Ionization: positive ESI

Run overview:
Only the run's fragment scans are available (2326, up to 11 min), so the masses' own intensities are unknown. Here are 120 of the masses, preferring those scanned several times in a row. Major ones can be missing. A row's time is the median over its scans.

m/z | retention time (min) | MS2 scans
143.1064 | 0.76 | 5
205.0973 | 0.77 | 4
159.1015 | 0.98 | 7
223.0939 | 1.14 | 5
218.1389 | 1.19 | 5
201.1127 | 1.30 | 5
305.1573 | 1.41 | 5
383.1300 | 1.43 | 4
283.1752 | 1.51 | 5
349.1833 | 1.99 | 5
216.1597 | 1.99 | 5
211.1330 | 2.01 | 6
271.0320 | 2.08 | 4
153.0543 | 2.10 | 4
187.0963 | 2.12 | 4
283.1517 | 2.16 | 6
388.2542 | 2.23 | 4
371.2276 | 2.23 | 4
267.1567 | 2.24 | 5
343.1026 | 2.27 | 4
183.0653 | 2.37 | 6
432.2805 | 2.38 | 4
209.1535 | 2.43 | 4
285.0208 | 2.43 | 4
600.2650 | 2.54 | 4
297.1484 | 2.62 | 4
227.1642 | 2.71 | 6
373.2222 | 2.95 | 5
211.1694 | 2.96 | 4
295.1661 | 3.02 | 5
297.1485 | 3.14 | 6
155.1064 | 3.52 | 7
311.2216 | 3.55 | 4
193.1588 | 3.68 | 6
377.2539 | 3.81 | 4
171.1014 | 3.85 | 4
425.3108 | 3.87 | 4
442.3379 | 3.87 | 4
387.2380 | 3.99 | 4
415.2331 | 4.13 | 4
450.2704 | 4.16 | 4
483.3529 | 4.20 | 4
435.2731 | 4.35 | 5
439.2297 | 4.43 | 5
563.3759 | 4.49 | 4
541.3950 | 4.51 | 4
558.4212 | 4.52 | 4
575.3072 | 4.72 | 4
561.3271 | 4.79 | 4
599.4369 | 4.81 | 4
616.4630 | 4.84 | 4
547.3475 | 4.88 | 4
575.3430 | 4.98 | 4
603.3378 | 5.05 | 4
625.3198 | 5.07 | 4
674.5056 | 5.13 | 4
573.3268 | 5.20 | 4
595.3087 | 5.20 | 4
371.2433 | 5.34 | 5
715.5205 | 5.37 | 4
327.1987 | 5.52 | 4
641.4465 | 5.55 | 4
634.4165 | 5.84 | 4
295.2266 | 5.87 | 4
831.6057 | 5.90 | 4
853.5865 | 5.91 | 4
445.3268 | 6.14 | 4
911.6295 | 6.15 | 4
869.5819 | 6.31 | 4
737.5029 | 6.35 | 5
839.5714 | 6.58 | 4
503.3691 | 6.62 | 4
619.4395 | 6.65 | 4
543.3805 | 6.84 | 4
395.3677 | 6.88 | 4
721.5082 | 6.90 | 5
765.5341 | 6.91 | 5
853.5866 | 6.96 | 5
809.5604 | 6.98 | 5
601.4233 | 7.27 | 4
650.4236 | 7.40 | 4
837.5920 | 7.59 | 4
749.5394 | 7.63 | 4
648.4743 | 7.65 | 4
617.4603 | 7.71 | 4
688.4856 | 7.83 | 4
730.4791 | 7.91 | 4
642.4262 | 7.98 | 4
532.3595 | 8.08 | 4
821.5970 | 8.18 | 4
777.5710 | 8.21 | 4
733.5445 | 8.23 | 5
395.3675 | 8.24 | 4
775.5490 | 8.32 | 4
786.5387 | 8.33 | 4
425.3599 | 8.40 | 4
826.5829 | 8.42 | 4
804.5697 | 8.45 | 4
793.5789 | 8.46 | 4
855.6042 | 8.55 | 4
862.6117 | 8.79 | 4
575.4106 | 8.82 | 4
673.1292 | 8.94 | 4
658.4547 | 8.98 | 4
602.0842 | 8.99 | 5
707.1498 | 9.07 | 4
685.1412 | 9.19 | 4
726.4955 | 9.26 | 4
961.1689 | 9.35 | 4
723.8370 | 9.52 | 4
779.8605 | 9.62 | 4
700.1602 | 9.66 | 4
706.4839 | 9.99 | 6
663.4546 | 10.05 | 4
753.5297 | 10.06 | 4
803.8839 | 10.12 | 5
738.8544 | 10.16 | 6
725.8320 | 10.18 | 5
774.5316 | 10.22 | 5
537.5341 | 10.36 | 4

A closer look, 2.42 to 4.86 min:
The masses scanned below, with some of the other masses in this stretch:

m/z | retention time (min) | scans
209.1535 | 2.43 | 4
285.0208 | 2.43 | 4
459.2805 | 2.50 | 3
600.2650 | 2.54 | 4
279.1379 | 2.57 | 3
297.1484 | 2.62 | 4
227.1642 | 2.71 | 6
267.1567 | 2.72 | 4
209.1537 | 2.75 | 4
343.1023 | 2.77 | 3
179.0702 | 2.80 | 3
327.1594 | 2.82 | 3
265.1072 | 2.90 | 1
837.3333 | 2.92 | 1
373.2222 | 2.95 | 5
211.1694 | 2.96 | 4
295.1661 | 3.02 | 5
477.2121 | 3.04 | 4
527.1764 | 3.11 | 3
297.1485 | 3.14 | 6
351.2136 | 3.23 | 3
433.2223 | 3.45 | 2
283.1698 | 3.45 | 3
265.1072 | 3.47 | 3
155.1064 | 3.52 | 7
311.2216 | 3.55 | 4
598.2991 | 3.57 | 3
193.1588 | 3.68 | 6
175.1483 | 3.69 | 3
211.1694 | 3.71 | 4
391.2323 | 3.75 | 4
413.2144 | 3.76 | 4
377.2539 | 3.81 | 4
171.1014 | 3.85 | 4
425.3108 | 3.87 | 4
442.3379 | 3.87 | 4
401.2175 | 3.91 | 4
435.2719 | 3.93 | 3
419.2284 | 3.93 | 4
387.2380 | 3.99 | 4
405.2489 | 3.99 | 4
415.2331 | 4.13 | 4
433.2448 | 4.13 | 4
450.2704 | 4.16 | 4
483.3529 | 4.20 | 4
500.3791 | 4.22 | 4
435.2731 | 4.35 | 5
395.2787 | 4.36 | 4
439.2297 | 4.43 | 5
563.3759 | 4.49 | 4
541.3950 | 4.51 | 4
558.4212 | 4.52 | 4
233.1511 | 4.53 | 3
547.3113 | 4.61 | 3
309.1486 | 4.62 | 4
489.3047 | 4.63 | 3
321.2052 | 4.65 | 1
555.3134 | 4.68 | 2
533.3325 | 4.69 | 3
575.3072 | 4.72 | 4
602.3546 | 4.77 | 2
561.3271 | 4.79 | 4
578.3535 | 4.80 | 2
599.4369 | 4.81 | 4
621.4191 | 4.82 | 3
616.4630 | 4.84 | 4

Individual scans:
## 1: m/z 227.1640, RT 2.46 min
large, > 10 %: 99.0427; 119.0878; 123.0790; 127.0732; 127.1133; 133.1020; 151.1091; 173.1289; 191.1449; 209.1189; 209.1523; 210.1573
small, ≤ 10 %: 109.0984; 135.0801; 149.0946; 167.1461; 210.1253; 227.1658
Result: Composition C13H23O3+; not identified further.

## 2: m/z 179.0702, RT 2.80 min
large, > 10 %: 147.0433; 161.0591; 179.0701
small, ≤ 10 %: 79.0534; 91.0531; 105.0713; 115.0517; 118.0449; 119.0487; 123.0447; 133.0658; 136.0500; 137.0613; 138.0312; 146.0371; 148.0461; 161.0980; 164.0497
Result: [M+H]+, C10H10O3, COc1cc(C=CC=O)ccc1O, Coniferyl aldehyde [level 2]. Belongs to Benzenoids > Phenols.
Peaks: 79.0534 = C6H7+ (loss of C4H4O3) | 91.0531 = C7H7+ benzyl/tropylium | 119.0487 = C8H7O+ (loss of C2H4O2) | 123.0447 = C7H7O2+ (*c1ccc(O)c(OC)c1) | 147.0433 = C9H7O2+ coumaroyl acylium | 161.0591 = C10H9O2+ (loss of H2O) | 179.0701 = C10H11O3+ precursor

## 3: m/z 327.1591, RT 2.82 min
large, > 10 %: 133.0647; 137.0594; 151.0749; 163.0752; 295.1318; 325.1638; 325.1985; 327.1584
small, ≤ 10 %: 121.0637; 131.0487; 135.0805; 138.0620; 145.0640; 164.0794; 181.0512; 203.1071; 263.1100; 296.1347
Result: Composition C20H23O4+; not identified further.
Peaks: 121.0637 = C8H9O+ | 131.0487 = C9H7O+ (loss of C11H16O3) | 133.0647 = C9H9O+ (loss of C11H14O3) | 135.0805 = C9H11O+ (loss of C11H12O3) | 137.0594 = C8H9O2+ (loss of C12H14O2) | 145.0640 = C10H9O+ (loss of C10H14O3) | 151.0749 = C9H11O2+ (loss of C11H12O2) | 163.0752 = C10H11O2+ (loss of C10H12O2) | 295.1318 = C19H19O3+ (loss of CH4O) | 327.1584 = C20H23O4+ precursor

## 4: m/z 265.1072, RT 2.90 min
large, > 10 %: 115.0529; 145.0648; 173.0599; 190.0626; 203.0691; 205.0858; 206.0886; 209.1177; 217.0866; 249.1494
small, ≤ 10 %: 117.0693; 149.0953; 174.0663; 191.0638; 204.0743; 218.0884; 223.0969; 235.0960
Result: Composition C14H17O5+; not identified further.
Peaks: 115.0529 = C9H7+ (loss of C5H10O5) | 117.0693 = C9H9+ (loss of C5H8O5) | 145.0648 = C10H9O+ (loss of C4H8O4) | 149.0953 = C10H13O+ (loss of C4H4O4) | 173.0599 = C11H9O2+ (loss of C3H8O3) | 190.0626 = C11H10O3+• | 203.0691 = C12H11O3+ (loss of C2H6O2) | 205.0858 = C12H13O3+ (loss of C2H4O2) | 235.0960 = C13H15O4+ (loss of CH2O)

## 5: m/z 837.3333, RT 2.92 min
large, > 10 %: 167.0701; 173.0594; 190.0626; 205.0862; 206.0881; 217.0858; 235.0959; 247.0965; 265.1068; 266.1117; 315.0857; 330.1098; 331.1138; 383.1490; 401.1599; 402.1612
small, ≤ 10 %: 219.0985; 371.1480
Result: Composition C44H53O16+; not identified further.
Peaks: 167.0701 = C9H11O3+ | 173.0594 = C11H9O2+ | 190.0626 = C11H10O3+• | 205.0862 = C12H13O3+ | 217.0858 = C13H13O3+ | 235.0959 = C13H15O4+ | 247.0965 = C14H15O4+ | 265.1068 = C14H17O5+ | 315.0857 = C17H15O6+ | 330.1098 = C18H18O6+• | 371.1480 = C21H23O6+ | 383.1490 = C22H23O6+ | 401.1599 = C22H25O7+

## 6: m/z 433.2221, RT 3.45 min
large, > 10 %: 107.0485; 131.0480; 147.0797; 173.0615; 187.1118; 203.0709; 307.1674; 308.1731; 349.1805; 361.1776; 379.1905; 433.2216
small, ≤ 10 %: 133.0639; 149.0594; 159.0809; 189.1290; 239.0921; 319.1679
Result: Likely formula C24H32O7 ([M+H]+, ion C24H33O7+).
Peaks: 107.0485 = C7H7O+ | 131.0480 = C9H7O+ | 133.0639 = C9H9O+ | 147.0797 = C10H11O+ | 149.0594 = C9H9O2+ | 159.0809 = C11H11O+ | 187.1118 = C13H15O+ | 307.1674 = C21H23O2+ | 319.1679 = C22H23O2+ | 361.1776 = C24H25O3+ | 379.1905 = C24H27O4+ (loss of 3 H2O) | 433.2216 = C24H33O7+ precursor

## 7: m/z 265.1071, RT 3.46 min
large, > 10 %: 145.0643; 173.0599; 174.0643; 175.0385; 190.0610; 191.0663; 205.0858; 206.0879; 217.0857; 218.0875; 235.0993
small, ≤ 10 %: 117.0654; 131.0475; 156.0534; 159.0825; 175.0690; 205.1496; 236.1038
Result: Composition C14H17O5+; not identified further.
Peaks: 145.0643 = C10H9O+ (loss of C4H8O4) | 173.0599 = C11H9O2+ (loss of C3H8O3) | 175.0385 = C10H7O3+ (loss of C4H10O2) | 190.0610 = C11H10O3+• | 205.0858 = C12H13O3+ (loss of C2H4O2) | 217.0857 = C13H13O3+ (loss of CH4O2)

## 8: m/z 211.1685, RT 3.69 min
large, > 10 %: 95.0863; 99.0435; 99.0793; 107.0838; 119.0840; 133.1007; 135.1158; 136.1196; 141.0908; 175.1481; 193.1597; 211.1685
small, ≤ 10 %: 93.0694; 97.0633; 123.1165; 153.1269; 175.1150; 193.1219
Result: Likely formula C13H22O2 ([M+H]+, ion C13H23O2+).
Peaks: 93.0694 = C7H9+ (loss of C6H14O2) | 99.0435 = C5H7O2+ (loss of C8H16) | 99.0793 = C6H11O+ (loss of C7H12O) | 123.1165 = C9H15+ (loss of C4H8O2) | 133.1007 = C10H13+ | 135.1158 = C10H15+ (loss of C3H8O2) | 141.0908 = C8H13O2+ (loss of C5H10) | 153.1269 = C10H17O+ (loss of C3H6O) | 175.1481 = C13H19+ (loss of 2 H2O) | 211.1685 = C13H23O2+ precursor

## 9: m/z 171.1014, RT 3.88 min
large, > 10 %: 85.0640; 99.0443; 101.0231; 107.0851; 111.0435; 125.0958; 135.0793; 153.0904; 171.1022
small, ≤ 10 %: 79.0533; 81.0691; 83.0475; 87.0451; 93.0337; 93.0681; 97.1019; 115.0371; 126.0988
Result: Composition C9H15O3+; not identified further. Possibly formed in the source.
Peaks: 79.0533 = C6H7+ (loss of C3H8O3) | 81.0691 = C6H9+ (loss of C3H6O3) | 85.0640 = C5H9O+ (loss of C4H6O2) | 93.0337 = C6H5O+ | 99.0443 = C5H7O2+ (loss of C4H8O) | 101.0231 = C4H5O3+ (loss of C5H10) | 107.0851 = C8H11+ (loss of CH2O2 + H2O) | 111.0435 = C6H7O2+ (loss of C3H8O) | 125.0958 = C8H13O+ (loss of CH2O2) | 135.0793 = C9H11O+ (loss of 2 H2O) | 153.0904 = C9H13O2+ (loss of H2O) | 171.1022 = C9H15O3+ precursor

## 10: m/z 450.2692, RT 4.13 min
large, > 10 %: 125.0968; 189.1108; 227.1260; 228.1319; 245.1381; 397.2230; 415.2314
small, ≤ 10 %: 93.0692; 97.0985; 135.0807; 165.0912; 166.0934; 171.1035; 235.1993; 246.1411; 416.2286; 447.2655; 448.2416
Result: Tentative composition C21H40NO9+.
Peaks: 135.0807 = C9H11O+ | 165.0912 = C10H13O2+ | 189.1108 = C9H17O4+ | 245.1381 = C12H21O5+ | 415.2314 = C21H35O8+ (loss of H2O + NH3) | 416.2286 = C20H34NO8+

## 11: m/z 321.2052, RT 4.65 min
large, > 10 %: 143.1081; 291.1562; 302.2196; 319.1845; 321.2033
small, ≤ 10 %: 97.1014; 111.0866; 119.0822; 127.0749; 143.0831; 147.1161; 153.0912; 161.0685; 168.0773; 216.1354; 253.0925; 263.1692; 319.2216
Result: Tentative composition C19H29O4+. This spectrum alone may not be enough to confirm it.

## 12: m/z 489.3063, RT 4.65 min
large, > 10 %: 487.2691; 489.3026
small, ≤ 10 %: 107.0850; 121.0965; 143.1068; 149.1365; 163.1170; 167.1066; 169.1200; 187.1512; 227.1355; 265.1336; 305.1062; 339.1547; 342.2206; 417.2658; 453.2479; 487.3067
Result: Fragments with one fitting formula: 167.1066 C10H15O2+, 143.1068 C8H15O2+, 121.0965 C4H13N2O2+, 107.0850 C8H11+. No confident formula. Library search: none.

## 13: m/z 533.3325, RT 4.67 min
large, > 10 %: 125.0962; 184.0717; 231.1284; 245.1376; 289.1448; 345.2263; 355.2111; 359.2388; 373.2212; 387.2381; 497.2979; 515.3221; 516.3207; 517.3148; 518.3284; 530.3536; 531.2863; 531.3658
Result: Neutral losses: H2O to 515.3221. Fragments with one fitting formula: 125.0962 C8H13O+. No confident formula. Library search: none.

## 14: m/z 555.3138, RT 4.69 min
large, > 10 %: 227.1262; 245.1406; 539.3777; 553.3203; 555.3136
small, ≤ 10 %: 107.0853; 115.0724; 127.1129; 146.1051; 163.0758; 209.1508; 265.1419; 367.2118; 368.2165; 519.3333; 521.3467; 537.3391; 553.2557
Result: Tentative composition C27H48NaO10+. This ion alone may not settle the call.

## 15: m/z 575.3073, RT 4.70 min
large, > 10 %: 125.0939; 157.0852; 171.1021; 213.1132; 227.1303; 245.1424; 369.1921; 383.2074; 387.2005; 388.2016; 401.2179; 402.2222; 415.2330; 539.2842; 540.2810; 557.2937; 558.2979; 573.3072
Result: Tentative composition C28H47O12+. A better scan would help confirm this.

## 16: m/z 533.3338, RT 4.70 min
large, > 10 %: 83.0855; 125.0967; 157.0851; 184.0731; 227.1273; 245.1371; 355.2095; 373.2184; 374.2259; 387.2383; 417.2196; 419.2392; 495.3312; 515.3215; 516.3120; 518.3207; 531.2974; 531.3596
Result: Neutral losses: H2O to 515.3215. Fragments with one fitting formula: 83.0855 C6H11+. Formula candidates: C28H45N4O6+, score 0.28. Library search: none.

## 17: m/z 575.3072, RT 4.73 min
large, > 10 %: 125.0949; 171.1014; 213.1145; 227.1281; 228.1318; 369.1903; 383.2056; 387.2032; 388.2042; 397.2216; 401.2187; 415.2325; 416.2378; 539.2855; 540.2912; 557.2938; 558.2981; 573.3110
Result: Tentative composition C28H47O12+.
Peaks: 125.0949 = C8H13O+ | 171.1014 = C9H15O3+ | 227.1281 = C12H19O4+ | 369.1903 = C19H29O7+ | 383.2056 = C20H31O7+ (loss of C8H16O5) | 397.2216 = C21H33O7+ (loss of C7H14O5) | 415.2325 = C21H35O8+ (loss of C7H12O4) | 539.2855 = C28H43O10+ (loss of 2 H2O) | 557.2938 = C28H45O11+ (loss of H2O)

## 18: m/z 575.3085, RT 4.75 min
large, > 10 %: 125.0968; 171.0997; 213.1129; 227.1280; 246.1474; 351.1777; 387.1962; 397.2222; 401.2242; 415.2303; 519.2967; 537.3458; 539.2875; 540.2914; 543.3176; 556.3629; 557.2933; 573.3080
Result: Tentative composition C28H47O12+. A better scan would help confirm this.

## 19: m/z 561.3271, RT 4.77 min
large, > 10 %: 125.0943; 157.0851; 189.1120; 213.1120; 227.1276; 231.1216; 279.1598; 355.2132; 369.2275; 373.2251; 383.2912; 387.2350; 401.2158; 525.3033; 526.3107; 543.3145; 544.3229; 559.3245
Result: Composition C28H49O11+; not identified further.

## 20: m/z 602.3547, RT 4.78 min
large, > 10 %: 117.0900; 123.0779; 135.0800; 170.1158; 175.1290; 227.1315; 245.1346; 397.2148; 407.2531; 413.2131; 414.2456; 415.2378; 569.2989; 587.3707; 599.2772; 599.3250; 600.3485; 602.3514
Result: Tentative composition C30H52NO11+. This ion alone may not settle the call.

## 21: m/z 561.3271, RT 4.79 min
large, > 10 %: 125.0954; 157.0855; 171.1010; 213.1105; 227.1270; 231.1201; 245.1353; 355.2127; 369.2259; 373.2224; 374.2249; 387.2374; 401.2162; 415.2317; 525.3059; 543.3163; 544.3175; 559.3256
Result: Tentative composition C28H49O11+.
Peaks: 125.0954 = C8H13O+ | 157.0855 = C8H13O3+ | 171.1010 = C9H15O3+ | 213.1105 = C11H17O4+ | 227.1270 = C12H19O4+ | 369.2259 = C20H33O6+ (loss of C8H16O5) | 373.2224 = C19H33O7+ (loss of C9H16O4) | 387.2374 = C20H35O7+ (loss of C8H14O4) | 401.2162 = C20H33O8+ (loss of C8H16O3) | 415.2317 = C21H35O8+ (loss of C7H14O3) | 525.3059 = C28H45O9+ (loss of 2 H2O) | 543.3163 = C28H47O10+ (loss of H2O)

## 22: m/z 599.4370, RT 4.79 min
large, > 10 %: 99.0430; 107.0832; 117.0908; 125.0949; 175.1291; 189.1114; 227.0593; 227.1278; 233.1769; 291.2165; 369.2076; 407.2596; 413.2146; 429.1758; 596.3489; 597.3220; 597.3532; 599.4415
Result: Tentative composition C30H63O11+.

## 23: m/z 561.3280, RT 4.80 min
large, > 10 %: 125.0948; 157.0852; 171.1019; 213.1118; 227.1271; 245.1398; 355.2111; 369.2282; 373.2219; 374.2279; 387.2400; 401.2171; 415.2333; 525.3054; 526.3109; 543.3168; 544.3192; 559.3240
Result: Tentative composition C28H49O11+.
Peaks: 125.0948 = C8H13O+ | 157.0852 = C8H13O3+ | 171.1019 = C9H15O3+ | 213.1118 = C11H17O4+ | 227.1271 = C12H19O4+ | 355.2111 = C19H31O6+ | 373.2219 = C19H33O7+ (loss of C9H16O4) | 401.2171 = C20H33O8+ (loss of C8H16O3) | 415.2333 = C21H35O8+ (loss of C7H14O3) | 525.3054 = C28H45O9+ (loss of 2 H2O) | 543.3168 = C28H47O10+ (loss of H2O)

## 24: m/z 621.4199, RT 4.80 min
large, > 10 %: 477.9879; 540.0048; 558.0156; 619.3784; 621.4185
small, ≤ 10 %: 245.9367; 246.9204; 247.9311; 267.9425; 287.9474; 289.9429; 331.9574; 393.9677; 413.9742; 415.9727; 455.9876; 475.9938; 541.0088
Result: Tentative composition C30H62NaO11+. This ion alone may not settle the call.

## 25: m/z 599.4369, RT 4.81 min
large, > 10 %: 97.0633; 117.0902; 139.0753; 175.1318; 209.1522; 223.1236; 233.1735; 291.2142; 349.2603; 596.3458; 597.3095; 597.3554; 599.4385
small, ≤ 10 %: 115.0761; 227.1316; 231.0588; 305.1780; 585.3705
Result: Tentatively PPG (10), CC(O)COC(C)COC(C)COC(C)COC(C)COC(C)COC(C)COC(C)COC(C)COC(C)CO (C30H62O11, [M+H]+). Class: Organooxygen compounds.
Peaks: 117.0902 = C6H13O2+ | 139.0753 = C8H11O2+ | 175.1318 = C9H19O3+ | 209.1522 = C13H21O2+ | 233.1735 = C12H25O4+ | 599.4385 = C30H63O11+ precursor
Ranked candidates for C30H62O11 [M+H]+: PPG (10), CC(O)COC(C)COC(C)COC(C)COC(C)COC(C)COC(C)COC(C)COC(C)COC(C)CO, p=60% | CC(O)COC(C)COC(C)COC(C)COC(C)COCC(C)OCC(C)OCC(C)OCC(C)OCC(C)O, p=17% | not listed, p=23%

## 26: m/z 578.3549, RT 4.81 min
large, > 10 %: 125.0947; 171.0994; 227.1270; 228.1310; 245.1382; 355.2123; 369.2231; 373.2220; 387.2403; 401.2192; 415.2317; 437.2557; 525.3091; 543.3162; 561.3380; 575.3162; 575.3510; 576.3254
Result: Composition C28H52NO11+; not identified further. A better scan would help confirm this.

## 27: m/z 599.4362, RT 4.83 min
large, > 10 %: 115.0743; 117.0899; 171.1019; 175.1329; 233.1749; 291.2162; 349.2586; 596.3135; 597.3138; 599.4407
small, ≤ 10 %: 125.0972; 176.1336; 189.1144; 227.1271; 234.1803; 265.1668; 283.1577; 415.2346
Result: [M+H]+ of C30H62O11: PPG (10), CC(O)COC(C)COC(C)COC(C)COC(C)COC(C)COC(C)COC(C)COC(C)COC(C)CO, or an isomer much like it. Class: Organooxygen compounds.
Peaks: 115.0743 = C6H11O2+ | 117.0899 = C6H13O2+ | 171.1019 = C9H15O3+ | 175.1329 = C9H19O3+ | 227.1271 = C12H19O4+ | 233.1749 = C12H25O4+ | 291.2162 = C15H31O5+ | 349.2586 = C18H37O6+ | 599.4407 = C30H63O11+ precursor
Ranked candidates for C30H62O11 [M+H]+: PPG (10), CC(O)COC(C)COC(C)COC(C)COC(C)COC(C)COC(C)COC(C)COC(C)COC(C)CO, p=42% | CC(O)COC(C)COC(C)COC(C)COC(C)COCC(C)OCC(C)OCC(C)OCC(C)OCC(C)O, p=13% | not listed, p=45%

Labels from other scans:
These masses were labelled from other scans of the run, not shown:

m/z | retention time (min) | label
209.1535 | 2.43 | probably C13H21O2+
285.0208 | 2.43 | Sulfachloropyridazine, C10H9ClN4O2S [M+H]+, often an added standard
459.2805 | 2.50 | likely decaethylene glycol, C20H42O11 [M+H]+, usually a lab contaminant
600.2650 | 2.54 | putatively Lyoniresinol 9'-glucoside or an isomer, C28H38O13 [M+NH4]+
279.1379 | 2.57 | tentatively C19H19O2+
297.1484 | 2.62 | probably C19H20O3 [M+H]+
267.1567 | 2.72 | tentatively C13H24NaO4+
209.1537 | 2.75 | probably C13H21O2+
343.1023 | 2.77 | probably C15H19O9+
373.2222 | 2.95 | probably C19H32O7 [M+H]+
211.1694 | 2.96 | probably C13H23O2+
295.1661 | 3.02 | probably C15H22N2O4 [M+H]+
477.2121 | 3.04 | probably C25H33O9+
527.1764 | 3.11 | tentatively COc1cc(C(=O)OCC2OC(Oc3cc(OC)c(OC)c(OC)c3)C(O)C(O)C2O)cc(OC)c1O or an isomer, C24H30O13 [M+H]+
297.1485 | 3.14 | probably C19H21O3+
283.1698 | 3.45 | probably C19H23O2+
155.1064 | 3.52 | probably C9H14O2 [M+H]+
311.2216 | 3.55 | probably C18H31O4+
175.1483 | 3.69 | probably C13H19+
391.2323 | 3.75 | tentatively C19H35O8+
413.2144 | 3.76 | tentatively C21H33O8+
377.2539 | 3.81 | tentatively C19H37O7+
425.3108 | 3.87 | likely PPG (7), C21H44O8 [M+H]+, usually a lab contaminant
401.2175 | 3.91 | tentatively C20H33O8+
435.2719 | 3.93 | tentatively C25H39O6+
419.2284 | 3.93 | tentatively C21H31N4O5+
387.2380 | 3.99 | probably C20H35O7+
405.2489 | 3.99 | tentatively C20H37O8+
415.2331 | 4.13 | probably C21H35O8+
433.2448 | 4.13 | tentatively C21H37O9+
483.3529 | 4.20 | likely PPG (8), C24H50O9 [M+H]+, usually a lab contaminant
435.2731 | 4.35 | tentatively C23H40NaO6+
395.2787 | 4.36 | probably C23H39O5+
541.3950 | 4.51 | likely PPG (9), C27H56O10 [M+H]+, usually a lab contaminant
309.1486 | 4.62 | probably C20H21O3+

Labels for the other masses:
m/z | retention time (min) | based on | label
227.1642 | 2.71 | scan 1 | probably C13H23O3+
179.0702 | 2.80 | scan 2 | putatively Coniferyl aldehyde, C10H10O3 [M+H]+
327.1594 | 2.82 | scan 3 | C20H23O4+
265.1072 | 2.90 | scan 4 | C14H17O5+
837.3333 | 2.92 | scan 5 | C44H53O16+
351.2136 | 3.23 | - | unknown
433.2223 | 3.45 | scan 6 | probably C24H32O7 [M+H]+
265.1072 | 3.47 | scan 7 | C14H17O5+
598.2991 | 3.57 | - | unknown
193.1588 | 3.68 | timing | probably [M+H-H2O]+ of the molecule that gives 211.1694 (C13H22O2)
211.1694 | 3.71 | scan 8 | probably C13H22O2 [M+H]+
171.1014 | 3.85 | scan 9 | C9H15O3+
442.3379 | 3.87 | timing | probably [M+NH4]+ of the molecule that gives 425.3108 (likely PPG (7)), usually a lab contaminant
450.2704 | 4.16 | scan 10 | tentatively C21H40NO9+
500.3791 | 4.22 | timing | probably [M+NH4]+ of the molecule that gives 483.3529 (likely PPG (8)), usually a lab contaminant
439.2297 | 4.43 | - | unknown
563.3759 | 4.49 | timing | probably [M+Na]+ of the molecule that gives 541.3950 (likely PPG (9)), usually a lab contaminant
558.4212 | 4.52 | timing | probably [M+NH4]+ of the molecule that gives 541.3950 (likely PPG (9)), usually a lab contaminant
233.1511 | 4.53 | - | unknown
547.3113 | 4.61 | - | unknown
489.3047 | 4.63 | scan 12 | unknown
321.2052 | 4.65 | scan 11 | tentatively C19H29O4+
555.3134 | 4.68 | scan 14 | tentatively C27H48NaO10+
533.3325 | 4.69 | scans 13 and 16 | unknown
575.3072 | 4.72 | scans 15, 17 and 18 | tentatively C28H47O12+
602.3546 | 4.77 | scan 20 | tentatively C30H52NO11+
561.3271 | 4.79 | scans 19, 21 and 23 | probably C28H49O11+
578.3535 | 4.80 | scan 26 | probably C28H52NO11+
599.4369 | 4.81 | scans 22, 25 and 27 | PPG (10) or an isomer, C30H62O11 [M+H]+, usually a lab contaminant
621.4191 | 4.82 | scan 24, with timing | probably [M+Na]+ of the molecule that gives 599.4369 (PPG (10) or an isomer), usually a lab contaminant
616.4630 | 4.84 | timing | probably [M+NH4]+ of the molecule that gives 599.4369 (PPG (10) or an isomer), usually a lab contaminant

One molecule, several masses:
- At 3.71 min, 2 masses probably come from one molecule, C13H22O2: 211.1694 [M+H]+ and 193.1588 [M+H-H2O]+.
- At 3.87 min, 2 masses probably come from one molecule, likely PPG (7) (C21H44O8), usually a lab contaminant: 425.3108 [M+H]+ and 442.3379 [M+NH4]+.
- At 4.20 min, 2 masses probably come from one molecule, likely PPG (8) (C24H50O9), usually a lab contaminant: 483.3529 [M+H]+ and 500.3791 [M+NH4]+.
- At 4.51 min, 3 masses probably come from one molecule, likely PPG (9) (C27H56O10), usually a lab contaminant: 541.3950 [M+H]+, 563.3759 [M+Na]+ and 558.4212 [M+NH4]+.
- At 4.81 min, 3 masses probably come from one molecule, PPG (10) or an isomer (C30H62O11), usually a lab contaminant: 599.4369 [M+H]+, 621.4191 [M+Na]+ and 616.4630 [M+NH4]+.